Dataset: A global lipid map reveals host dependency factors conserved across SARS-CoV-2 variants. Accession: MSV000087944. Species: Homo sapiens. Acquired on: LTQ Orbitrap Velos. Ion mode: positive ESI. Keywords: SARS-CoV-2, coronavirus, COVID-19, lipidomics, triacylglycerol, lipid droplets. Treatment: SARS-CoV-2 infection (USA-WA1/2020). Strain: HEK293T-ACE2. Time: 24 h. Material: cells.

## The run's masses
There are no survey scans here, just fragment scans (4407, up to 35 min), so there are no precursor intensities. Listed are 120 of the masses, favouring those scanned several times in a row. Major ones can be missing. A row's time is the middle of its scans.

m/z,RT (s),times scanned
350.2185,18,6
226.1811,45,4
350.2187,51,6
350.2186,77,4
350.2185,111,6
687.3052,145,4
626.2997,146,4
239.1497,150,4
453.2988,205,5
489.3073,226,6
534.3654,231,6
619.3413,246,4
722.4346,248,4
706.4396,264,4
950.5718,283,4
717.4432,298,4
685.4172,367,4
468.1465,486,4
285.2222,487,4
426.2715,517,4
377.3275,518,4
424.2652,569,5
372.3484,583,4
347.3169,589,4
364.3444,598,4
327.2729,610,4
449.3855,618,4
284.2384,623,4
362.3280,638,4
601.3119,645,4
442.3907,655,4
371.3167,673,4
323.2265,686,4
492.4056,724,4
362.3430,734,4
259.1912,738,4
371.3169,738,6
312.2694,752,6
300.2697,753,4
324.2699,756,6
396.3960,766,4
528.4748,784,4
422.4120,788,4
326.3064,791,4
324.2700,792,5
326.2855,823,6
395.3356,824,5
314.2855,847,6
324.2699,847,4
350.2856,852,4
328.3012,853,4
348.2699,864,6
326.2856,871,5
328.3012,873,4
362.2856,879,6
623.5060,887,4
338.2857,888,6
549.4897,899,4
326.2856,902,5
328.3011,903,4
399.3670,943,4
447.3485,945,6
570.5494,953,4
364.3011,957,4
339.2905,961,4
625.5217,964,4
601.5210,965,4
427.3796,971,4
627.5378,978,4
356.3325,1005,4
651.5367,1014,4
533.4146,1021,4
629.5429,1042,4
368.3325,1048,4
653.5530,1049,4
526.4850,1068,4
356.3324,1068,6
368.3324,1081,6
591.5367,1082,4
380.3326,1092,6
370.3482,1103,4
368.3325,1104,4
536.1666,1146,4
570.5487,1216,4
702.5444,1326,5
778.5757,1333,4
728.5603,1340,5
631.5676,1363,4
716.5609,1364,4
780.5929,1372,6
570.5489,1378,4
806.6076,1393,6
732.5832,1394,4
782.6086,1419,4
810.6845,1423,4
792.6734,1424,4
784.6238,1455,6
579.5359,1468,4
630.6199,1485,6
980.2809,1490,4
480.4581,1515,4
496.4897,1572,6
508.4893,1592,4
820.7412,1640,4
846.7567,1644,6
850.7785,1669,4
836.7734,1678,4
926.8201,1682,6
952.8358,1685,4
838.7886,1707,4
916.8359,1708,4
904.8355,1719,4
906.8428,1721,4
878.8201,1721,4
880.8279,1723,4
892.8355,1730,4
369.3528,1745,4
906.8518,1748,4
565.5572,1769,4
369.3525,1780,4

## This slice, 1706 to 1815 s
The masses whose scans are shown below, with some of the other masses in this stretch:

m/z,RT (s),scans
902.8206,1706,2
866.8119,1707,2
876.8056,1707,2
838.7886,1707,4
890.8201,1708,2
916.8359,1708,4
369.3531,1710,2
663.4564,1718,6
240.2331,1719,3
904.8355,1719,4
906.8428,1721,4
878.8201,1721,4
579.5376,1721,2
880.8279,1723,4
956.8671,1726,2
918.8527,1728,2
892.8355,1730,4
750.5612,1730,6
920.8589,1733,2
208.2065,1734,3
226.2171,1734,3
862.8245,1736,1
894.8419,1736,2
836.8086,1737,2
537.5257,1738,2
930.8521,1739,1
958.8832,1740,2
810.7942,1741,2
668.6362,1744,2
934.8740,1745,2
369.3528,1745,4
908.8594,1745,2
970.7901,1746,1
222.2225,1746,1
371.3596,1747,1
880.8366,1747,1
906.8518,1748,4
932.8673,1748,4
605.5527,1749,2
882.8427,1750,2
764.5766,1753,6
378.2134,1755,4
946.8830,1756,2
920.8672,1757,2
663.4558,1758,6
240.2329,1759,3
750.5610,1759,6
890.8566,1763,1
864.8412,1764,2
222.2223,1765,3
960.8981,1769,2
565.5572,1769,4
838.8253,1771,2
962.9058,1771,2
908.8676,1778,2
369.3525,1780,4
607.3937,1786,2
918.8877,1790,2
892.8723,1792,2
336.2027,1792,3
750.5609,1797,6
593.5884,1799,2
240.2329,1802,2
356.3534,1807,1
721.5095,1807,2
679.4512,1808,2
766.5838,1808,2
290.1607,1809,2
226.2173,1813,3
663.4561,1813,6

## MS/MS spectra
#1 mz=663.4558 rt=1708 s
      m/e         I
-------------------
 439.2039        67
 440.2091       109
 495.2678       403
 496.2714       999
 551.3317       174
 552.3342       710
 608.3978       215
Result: [M+H]+ of C42H63O4P, probably Tris(2,4-di-tert-butylphenyl)phosphate, CC(C)(C)c1ccc(OP(=O)(Oc2ccc(C(C)(C)C)cc2C(C)(C)C)Oc2ccc(C(C)(C)C)cc2C(C)(C)C)c(C(C)(C)C)c1.

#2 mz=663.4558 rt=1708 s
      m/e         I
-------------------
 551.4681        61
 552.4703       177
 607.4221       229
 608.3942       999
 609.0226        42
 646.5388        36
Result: Composition C42H64O4P+; not identified further. A better scan would help confirm this.

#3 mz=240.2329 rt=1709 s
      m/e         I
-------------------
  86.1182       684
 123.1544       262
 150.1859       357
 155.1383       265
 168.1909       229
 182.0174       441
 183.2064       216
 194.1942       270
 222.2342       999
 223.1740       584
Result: Tentative composition C15H30NO+. Much of the strong signal is not assigned to this ion.

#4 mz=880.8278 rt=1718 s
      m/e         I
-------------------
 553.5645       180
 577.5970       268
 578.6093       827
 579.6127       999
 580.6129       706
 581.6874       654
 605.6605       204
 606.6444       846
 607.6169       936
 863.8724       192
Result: Tentative composition C55H108NO6+. The selected precursor is its M+2 isotope peak.

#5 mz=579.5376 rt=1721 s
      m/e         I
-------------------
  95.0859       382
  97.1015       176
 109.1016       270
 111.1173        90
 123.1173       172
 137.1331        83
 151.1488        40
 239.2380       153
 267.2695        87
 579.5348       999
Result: Tentative composition C37H71O4+.
Peaks: m/z 95.0859 C7H11+; m/z 97.1015 C7H13+; m/z 109.1016 C8H13+; m/z 111.1173 C8H15+; m/z 123.1173 C9H15+; m/z 137.1331 C10H17+; m/z 151.1488 C11H19+; m/z 239.2380 C16H31O+; m/z 267.2695 C18H35O+; m/z 579.5348 precursor

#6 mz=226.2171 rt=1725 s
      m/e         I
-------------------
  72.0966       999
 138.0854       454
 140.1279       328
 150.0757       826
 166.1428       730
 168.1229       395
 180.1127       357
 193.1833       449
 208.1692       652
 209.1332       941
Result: Tentative composition C14H28NO+. A better scan would help confirm this. Much of the strong signal is not assigned to this ion.

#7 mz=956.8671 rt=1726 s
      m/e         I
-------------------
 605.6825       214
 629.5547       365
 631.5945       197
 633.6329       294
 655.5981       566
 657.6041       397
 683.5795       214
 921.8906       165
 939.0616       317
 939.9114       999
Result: Composition C61H114NO6+; not identified further.

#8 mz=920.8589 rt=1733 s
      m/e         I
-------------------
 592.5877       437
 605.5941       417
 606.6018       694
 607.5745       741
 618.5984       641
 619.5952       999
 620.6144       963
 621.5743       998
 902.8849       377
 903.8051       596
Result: Tentative composition C58H112NO6+. The selected precursor is its M+2 isotope peak.

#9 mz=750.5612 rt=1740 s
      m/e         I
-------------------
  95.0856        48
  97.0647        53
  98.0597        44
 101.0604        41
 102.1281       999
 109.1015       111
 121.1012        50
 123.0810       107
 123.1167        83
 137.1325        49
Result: By mass alone: 123.1167 C9H15+, 123.0810 C8H11O+, 121.1012 C9H13+, 109.1015 C8H13+, 102.1281 C6H16N+.

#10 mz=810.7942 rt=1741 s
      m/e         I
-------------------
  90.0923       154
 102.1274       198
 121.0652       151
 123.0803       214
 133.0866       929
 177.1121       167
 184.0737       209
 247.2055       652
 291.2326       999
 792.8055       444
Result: Tentatively the lipid Cer 51:0;O4 (C51H103NO5, [M+H]+). A better scan would help confirm this.
Peaks: m/z 90.0923 C4H12NO+; m/z 102.1274 C6H16N+; m/z 121.0652 C8H9O+; m/z 123.0803 C8H11O+; m/z 291.2326 C19H31O2+

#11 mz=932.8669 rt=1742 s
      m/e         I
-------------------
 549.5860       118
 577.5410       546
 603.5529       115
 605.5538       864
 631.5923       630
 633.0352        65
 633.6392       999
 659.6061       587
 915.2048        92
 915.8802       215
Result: Composition C59H114NO6+; not identified further. Class: Glycerolipids.
Peaks: m/z 605.5538 C39H73O4+; m/z 631.5923 C41H77NO3+•

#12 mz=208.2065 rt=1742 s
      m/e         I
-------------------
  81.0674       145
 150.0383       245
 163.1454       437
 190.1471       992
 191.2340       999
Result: Tentative composition C14H26N+. Much of the strong signal is not assigned to this ion.

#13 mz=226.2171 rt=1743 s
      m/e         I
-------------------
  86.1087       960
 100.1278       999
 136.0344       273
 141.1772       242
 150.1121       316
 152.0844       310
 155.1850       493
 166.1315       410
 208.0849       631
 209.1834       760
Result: Tentative composition C14H28NO+. Much of the strong signal is not assigned to this ion.

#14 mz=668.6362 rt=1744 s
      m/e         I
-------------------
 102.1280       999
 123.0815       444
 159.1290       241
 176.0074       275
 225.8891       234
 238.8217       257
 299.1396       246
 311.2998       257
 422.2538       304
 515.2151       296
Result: Tentative composition C45H82NO2+.

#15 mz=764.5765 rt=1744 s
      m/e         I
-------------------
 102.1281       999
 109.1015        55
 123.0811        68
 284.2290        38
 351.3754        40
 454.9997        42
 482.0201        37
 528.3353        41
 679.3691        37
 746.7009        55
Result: By mass alone: 123.0811 C8H11O+, 109.1015 C8H13+, 102.1281 C6H16N+.

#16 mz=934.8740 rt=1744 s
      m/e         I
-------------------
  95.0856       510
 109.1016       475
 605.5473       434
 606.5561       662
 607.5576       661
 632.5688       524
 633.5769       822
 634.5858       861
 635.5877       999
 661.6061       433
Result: Composition C59H114NO6+; not identified further. The selected precursor is its M+2 isotope peak.

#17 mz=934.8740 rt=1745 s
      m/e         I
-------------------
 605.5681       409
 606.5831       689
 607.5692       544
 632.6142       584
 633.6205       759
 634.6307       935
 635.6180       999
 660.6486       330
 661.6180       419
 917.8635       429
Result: Tentative composition C59H114NO6+. The selected precursor is its M+2 isotope peak.

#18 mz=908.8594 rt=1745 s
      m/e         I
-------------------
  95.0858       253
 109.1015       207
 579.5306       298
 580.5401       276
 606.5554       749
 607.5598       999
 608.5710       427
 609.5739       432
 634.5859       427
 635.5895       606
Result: Composition C57H112NO6+; not identified further. The selected precursor is its M+2 isotope peak.

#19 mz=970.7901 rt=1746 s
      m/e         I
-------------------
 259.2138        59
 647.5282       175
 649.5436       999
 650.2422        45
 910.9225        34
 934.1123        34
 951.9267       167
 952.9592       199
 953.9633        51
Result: Tentative composition C63H104NO6+.
Peaks: m/z 647.5282 C40H71O6+; m/z 649.5436 C40H73O6+

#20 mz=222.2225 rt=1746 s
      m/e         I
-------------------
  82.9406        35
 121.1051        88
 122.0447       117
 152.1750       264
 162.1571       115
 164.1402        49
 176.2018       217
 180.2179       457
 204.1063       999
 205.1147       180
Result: Tentative composition C15H28N+. A better scan would help confirm this. Much of the strong signal is not assigned to this ion.

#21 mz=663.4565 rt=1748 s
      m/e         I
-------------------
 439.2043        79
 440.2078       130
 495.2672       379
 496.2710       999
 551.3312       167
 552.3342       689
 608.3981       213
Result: [M+H]+ of C42H63O4P, probably Tris(2,4-di-tert-butylphenyl)phosphate, CC(C)(C)c1ccc(OP(=O)(Oc2ccc(C(C)(C)C)cc2C(C)(C)C)Oc2ccc(C(C)(C)C)cc2C(C)(C)C)c(C(C)(C)C)c1.

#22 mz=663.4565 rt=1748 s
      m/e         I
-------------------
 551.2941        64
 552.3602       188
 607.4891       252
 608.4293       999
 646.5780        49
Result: Composition C42H64O4P+; not identified further. A better scan would help confirm this.

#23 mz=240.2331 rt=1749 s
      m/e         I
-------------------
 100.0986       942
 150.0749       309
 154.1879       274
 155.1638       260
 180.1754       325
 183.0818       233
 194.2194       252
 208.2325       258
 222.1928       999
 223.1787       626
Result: Tentative composition C15H30NO+. A better scan would help confirm this. Much of the strong signal is not assigned to this ion.

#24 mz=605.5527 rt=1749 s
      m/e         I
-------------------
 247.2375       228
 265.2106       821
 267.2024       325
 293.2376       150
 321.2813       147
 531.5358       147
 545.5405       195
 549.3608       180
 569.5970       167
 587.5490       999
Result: Composition C39H73O4+; not identified further. A better scan would help confirm this.

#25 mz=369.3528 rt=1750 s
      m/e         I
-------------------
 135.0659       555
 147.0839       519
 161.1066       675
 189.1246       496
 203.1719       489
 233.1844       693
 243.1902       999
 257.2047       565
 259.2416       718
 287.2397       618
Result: Composition C27H45+; not identified further. A better scan would help confirm this. Much of the strong signal is not assigned to this ion.

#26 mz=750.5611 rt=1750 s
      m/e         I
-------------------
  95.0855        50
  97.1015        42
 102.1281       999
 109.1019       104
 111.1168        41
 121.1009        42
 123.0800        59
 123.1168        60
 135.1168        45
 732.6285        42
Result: By mass alone: 123.1168 C9H15+, 109.1019 C8H13+, 102.1281 C6H16N+.

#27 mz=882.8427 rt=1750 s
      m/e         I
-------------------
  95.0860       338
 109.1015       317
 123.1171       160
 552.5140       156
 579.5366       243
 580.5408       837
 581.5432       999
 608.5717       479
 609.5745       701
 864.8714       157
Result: Tentative composition C55H110NO6+. The selected precursor is its M+2 isotope peak.

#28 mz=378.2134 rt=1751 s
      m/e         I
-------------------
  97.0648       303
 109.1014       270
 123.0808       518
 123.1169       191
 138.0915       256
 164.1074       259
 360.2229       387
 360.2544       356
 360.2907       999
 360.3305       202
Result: By mass alone: 164.1074 C10H14NO+, 123.1169 C9H15+, 123.0808 C8H11O+, 109.1014 C8H13+.

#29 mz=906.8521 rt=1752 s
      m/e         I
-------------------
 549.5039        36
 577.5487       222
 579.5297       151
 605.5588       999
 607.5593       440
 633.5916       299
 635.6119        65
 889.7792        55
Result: Composition C57H112NO6+; not identified further. A better scan would help confirm this.

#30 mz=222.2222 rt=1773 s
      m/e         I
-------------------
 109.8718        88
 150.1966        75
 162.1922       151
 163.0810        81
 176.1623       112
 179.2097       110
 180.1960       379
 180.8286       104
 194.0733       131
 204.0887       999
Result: Tentative composition C15H28N+. Much of the strong signal is not assigned to this ion.

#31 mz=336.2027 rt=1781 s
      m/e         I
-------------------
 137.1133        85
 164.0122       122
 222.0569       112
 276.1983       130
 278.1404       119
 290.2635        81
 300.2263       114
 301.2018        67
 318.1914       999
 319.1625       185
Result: Ranked ion formulas (unconfirmed): C15H30NO7+ 0.40. Neutral losses: H2O to 318.1914, HCl to 300.2263.

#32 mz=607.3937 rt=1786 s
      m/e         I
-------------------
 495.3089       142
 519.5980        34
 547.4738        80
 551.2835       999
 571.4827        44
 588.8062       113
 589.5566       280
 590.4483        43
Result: Tentative composition C38H56O4P+. A better scan would help confirm this. Much of the strong signal is not assigned to this ion.

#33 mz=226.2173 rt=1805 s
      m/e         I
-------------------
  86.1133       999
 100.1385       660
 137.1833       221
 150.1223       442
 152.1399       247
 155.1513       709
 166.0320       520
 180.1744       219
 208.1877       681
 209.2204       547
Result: Tentative composition C14H28NO+. A better scan would help confirm this. Much of the strong signal is not assigned to this ion.

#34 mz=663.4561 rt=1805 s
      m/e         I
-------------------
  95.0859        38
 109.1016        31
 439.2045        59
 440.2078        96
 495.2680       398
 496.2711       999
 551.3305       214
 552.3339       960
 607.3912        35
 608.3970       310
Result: [M+H]+ of C42H63O4P, probably Tris(2,4-di-tert-butylphenyl)phosphate, CC(C)(C)c1ccc(OP(=O)(Oc2ccc(C(C)(C)C)cc2C(C)(C)C)Oc2ccc(C(C)(C)C)cc2C(C)(C)C)c(C(C)(C)C)c1.

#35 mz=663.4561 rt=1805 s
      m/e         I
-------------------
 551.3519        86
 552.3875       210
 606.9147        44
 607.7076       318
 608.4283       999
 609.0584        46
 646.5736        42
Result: Composition C42H64O4P+; not identified further. A better scan would help confirm this.

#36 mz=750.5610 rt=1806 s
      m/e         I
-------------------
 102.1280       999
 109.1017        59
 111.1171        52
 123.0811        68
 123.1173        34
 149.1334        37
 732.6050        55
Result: Ranked ion formulas (unconfirmed): C47H77NO4P+ 0.08. By mass alone: 123.0811 C8H11O+, 111.1171 C8H15+, 109.1017 C8H13+, 102.1280 C6H16N+.

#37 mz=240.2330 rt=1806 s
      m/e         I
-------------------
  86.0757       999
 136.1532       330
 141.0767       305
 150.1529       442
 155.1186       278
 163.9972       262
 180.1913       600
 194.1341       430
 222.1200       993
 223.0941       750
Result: Tentative composition C15H30NO+. A better scan would help confirm this. Much of the strong signal is not assigned to this ion.

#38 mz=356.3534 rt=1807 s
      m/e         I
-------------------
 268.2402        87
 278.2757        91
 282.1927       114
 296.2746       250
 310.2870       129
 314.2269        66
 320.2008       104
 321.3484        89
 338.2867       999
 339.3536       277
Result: Tentative composition C22H46NO2+. Much of the strong signal is not assigned to this ion.

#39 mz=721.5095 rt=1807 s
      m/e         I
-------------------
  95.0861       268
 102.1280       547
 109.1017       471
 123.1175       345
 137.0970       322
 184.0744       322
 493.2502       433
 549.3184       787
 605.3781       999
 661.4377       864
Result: By mass alone: 137.0970 C9H13O+, 123.1175 C9H15+, 109.1017 C8H13+, 102.1280 C6H16N+, 95.0861 C7H11+.

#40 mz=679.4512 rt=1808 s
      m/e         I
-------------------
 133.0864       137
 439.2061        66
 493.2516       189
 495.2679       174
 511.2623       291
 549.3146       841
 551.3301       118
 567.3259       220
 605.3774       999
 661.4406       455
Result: Ranked ion formulas (unconfirmed): C32H63N4O11+ 0.16. Neutral losses: H2O to 661.4406. By mass alone: 133.0864 C6H13O3+.

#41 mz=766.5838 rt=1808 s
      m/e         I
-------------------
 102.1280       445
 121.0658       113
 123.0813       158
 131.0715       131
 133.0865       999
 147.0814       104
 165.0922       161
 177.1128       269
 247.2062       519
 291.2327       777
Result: By mass alone: 165.0922 C10H13O2+, 133.0865 C6H13O3+, 123.0813 C8H11O+, 121.0658 C8H9O+, 102.1280 C6H16N+. Possible markers: 133.0865 (polyethylene glycol unit).

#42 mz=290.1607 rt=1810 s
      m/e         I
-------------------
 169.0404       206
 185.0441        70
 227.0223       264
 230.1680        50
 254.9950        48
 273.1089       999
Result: Composition C13H24NO6+; not identified further. A better scan would help confirm this. Much of the strong signal is not assigned to this ion.

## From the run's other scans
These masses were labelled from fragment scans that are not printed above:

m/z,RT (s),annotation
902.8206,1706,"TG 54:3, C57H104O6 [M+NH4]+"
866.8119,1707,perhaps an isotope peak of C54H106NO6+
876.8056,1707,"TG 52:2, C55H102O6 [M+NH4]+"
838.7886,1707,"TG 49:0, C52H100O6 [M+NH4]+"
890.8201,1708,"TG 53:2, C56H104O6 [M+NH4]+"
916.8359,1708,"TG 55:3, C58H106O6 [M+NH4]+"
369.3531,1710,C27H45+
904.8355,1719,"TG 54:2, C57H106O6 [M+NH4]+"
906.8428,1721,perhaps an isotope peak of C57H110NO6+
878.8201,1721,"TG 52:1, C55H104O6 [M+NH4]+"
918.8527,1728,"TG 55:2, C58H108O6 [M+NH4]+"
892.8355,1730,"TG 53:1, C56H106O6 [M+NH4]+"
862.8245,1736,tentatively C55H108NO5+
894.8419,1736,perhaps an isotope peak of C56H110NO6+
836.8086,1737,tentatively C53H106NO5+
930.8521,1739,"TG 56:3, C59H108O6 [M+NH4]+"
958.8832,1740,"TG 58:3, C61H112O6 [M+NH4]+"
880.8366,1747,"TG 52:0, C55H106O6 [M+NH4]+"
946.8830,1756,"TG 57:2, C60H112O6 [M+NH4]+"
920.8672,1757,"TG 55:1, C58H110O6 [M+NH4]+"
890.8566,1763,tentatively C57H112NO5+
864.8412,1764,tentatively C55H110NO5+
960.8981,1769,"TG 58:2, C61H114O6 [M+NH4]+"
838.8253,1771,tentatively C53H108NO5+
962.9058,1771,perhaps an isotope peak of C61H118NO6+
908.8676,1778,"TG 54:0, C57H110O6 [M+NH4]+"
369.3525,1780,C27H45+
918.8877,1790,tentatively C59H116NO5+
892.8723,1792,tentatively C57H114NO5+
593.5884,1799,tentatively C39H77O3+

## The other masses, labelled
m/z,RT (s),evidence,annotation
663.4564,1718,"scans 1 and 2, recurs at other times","likely Tris(2,4-di-tert-butylphenyl)phosphate, C42H63O4P [M+H]+, usually a lab contaminant (perhaps background, or a peak's tail)"
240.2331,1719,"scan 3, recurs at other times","tentatively C15H30NO+ (the spectrum may be mixed) (perhaps background, or a peak's tail)"
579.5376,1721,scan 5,tentatively C37H71O4+
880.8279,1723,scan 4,perhaps an isotope peak of C55H108NO6+
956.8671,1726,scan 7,probably C61H114NO6+
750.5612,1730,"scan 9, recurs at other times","unknown (perhaps background, or a peak's tail)"
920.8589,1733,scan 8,perhaps an isotope peak of C58H112NO6+
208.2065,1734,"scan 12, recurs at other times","tentatively C14H26N+ (the spectrum may be mixed) (perhaps background, or a peak's tail)"
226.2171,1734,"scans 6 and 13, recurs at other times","tentatively C14H28NO+ (the spectrum may be mixed) (perhaps background, or a peak's tail)"
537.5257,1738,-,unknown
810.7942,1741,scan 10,"tentatively Cer 51:0;O4, C51H103NO5 [M+H]+"
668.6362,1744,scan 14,tentatively C45H82NO2+
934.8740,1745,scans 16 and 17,perhaps an isotope peak of C59H114NO6+
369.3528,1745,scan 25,probably C27H45+ (the spectrum may be mixed)
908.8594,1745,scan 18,perhaps an isotope peak of C57H112NO6+
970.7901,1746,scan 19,tentatively C63H104NO6+
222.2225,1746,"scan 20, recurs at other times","tentatively C15H28N+ (the spectrum may be mixed) (perhaps background, or a peak's tail)"
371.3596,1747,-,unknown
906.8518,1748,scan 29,probably C57H112NO6+
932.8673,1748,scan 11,C59H114NO6+
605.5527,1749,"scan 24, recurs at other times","probably C39H73O4+ (perhaps background, or a peak's tail)"
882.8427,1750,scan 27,perhaps an isotope peak of C55H110NO6+
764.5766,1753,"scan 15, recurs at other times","unknown (perhaps background, or a peak's tail)"
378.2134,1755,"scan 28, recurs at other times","unknown (perhaps background, or a peak's tail)"
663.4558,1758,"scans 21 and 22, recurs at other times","likely Tris(2,4-di-tert-butylphenyl)phosphate, C42H63O4P [M+H]+, usually a lab contaminant (perhaps background, or a peak's tail)"
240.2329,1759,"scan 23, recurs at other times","tentatively C15H30NO+ (the spectrum may be mixed) (perhaps background, or a peak's tail)"
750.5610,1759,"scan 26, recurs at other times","unknown (perhaps background, or a peak's tail)"
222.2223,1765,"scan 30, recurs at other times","tentatively C15H28N+ (the spectrum may be mixed) (perhaps background, or a peak's tail)"
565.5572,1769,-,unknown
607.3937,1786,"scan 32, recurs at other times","tentatively C38H56O4P+ (the spectrum may be mixed) (perhaps background, or a peak's tail)"
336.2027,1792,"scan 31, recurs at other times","unknown (perhaps background, or a peak's tail)"
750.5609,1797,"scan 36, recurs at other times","unknown (perhaps background, or a peak's tail)"
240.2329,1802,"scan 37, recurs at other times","tentatively C15H30NO+ (the spectrum may be mixed) (perhaps background, or a peak's tail)"
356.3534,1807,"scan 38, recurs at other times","tentatively C22H46NO2+ (the spectrum may be mixed) (perhaps background, or a peak's tail)"
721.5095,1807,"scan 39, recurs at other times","unknown (perhaps background, or a peak's tail)"
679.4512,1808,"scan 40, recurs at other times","unknown (perhaps background, or a peak's tail)"
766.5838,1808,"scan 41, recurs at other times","unknown (perhaps background, or a peak's tail)"
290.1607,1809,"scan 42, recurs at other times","probably C13H24NO6+ (the spectrum may be mixed) (perhaps background, or a peak's tail)"
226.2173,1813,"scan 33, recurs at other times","tentatively C14H28NO+ (the spectrum may be mixed) (perhaps background, or a peak's tail)"
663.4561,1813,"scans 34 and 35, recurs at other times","likely Tris(2,4-di-tert-butylphenyl)phosphate, C42H63O4P [M+H]+, usually a lab contaminant (perhaps background, or a peak's tail)"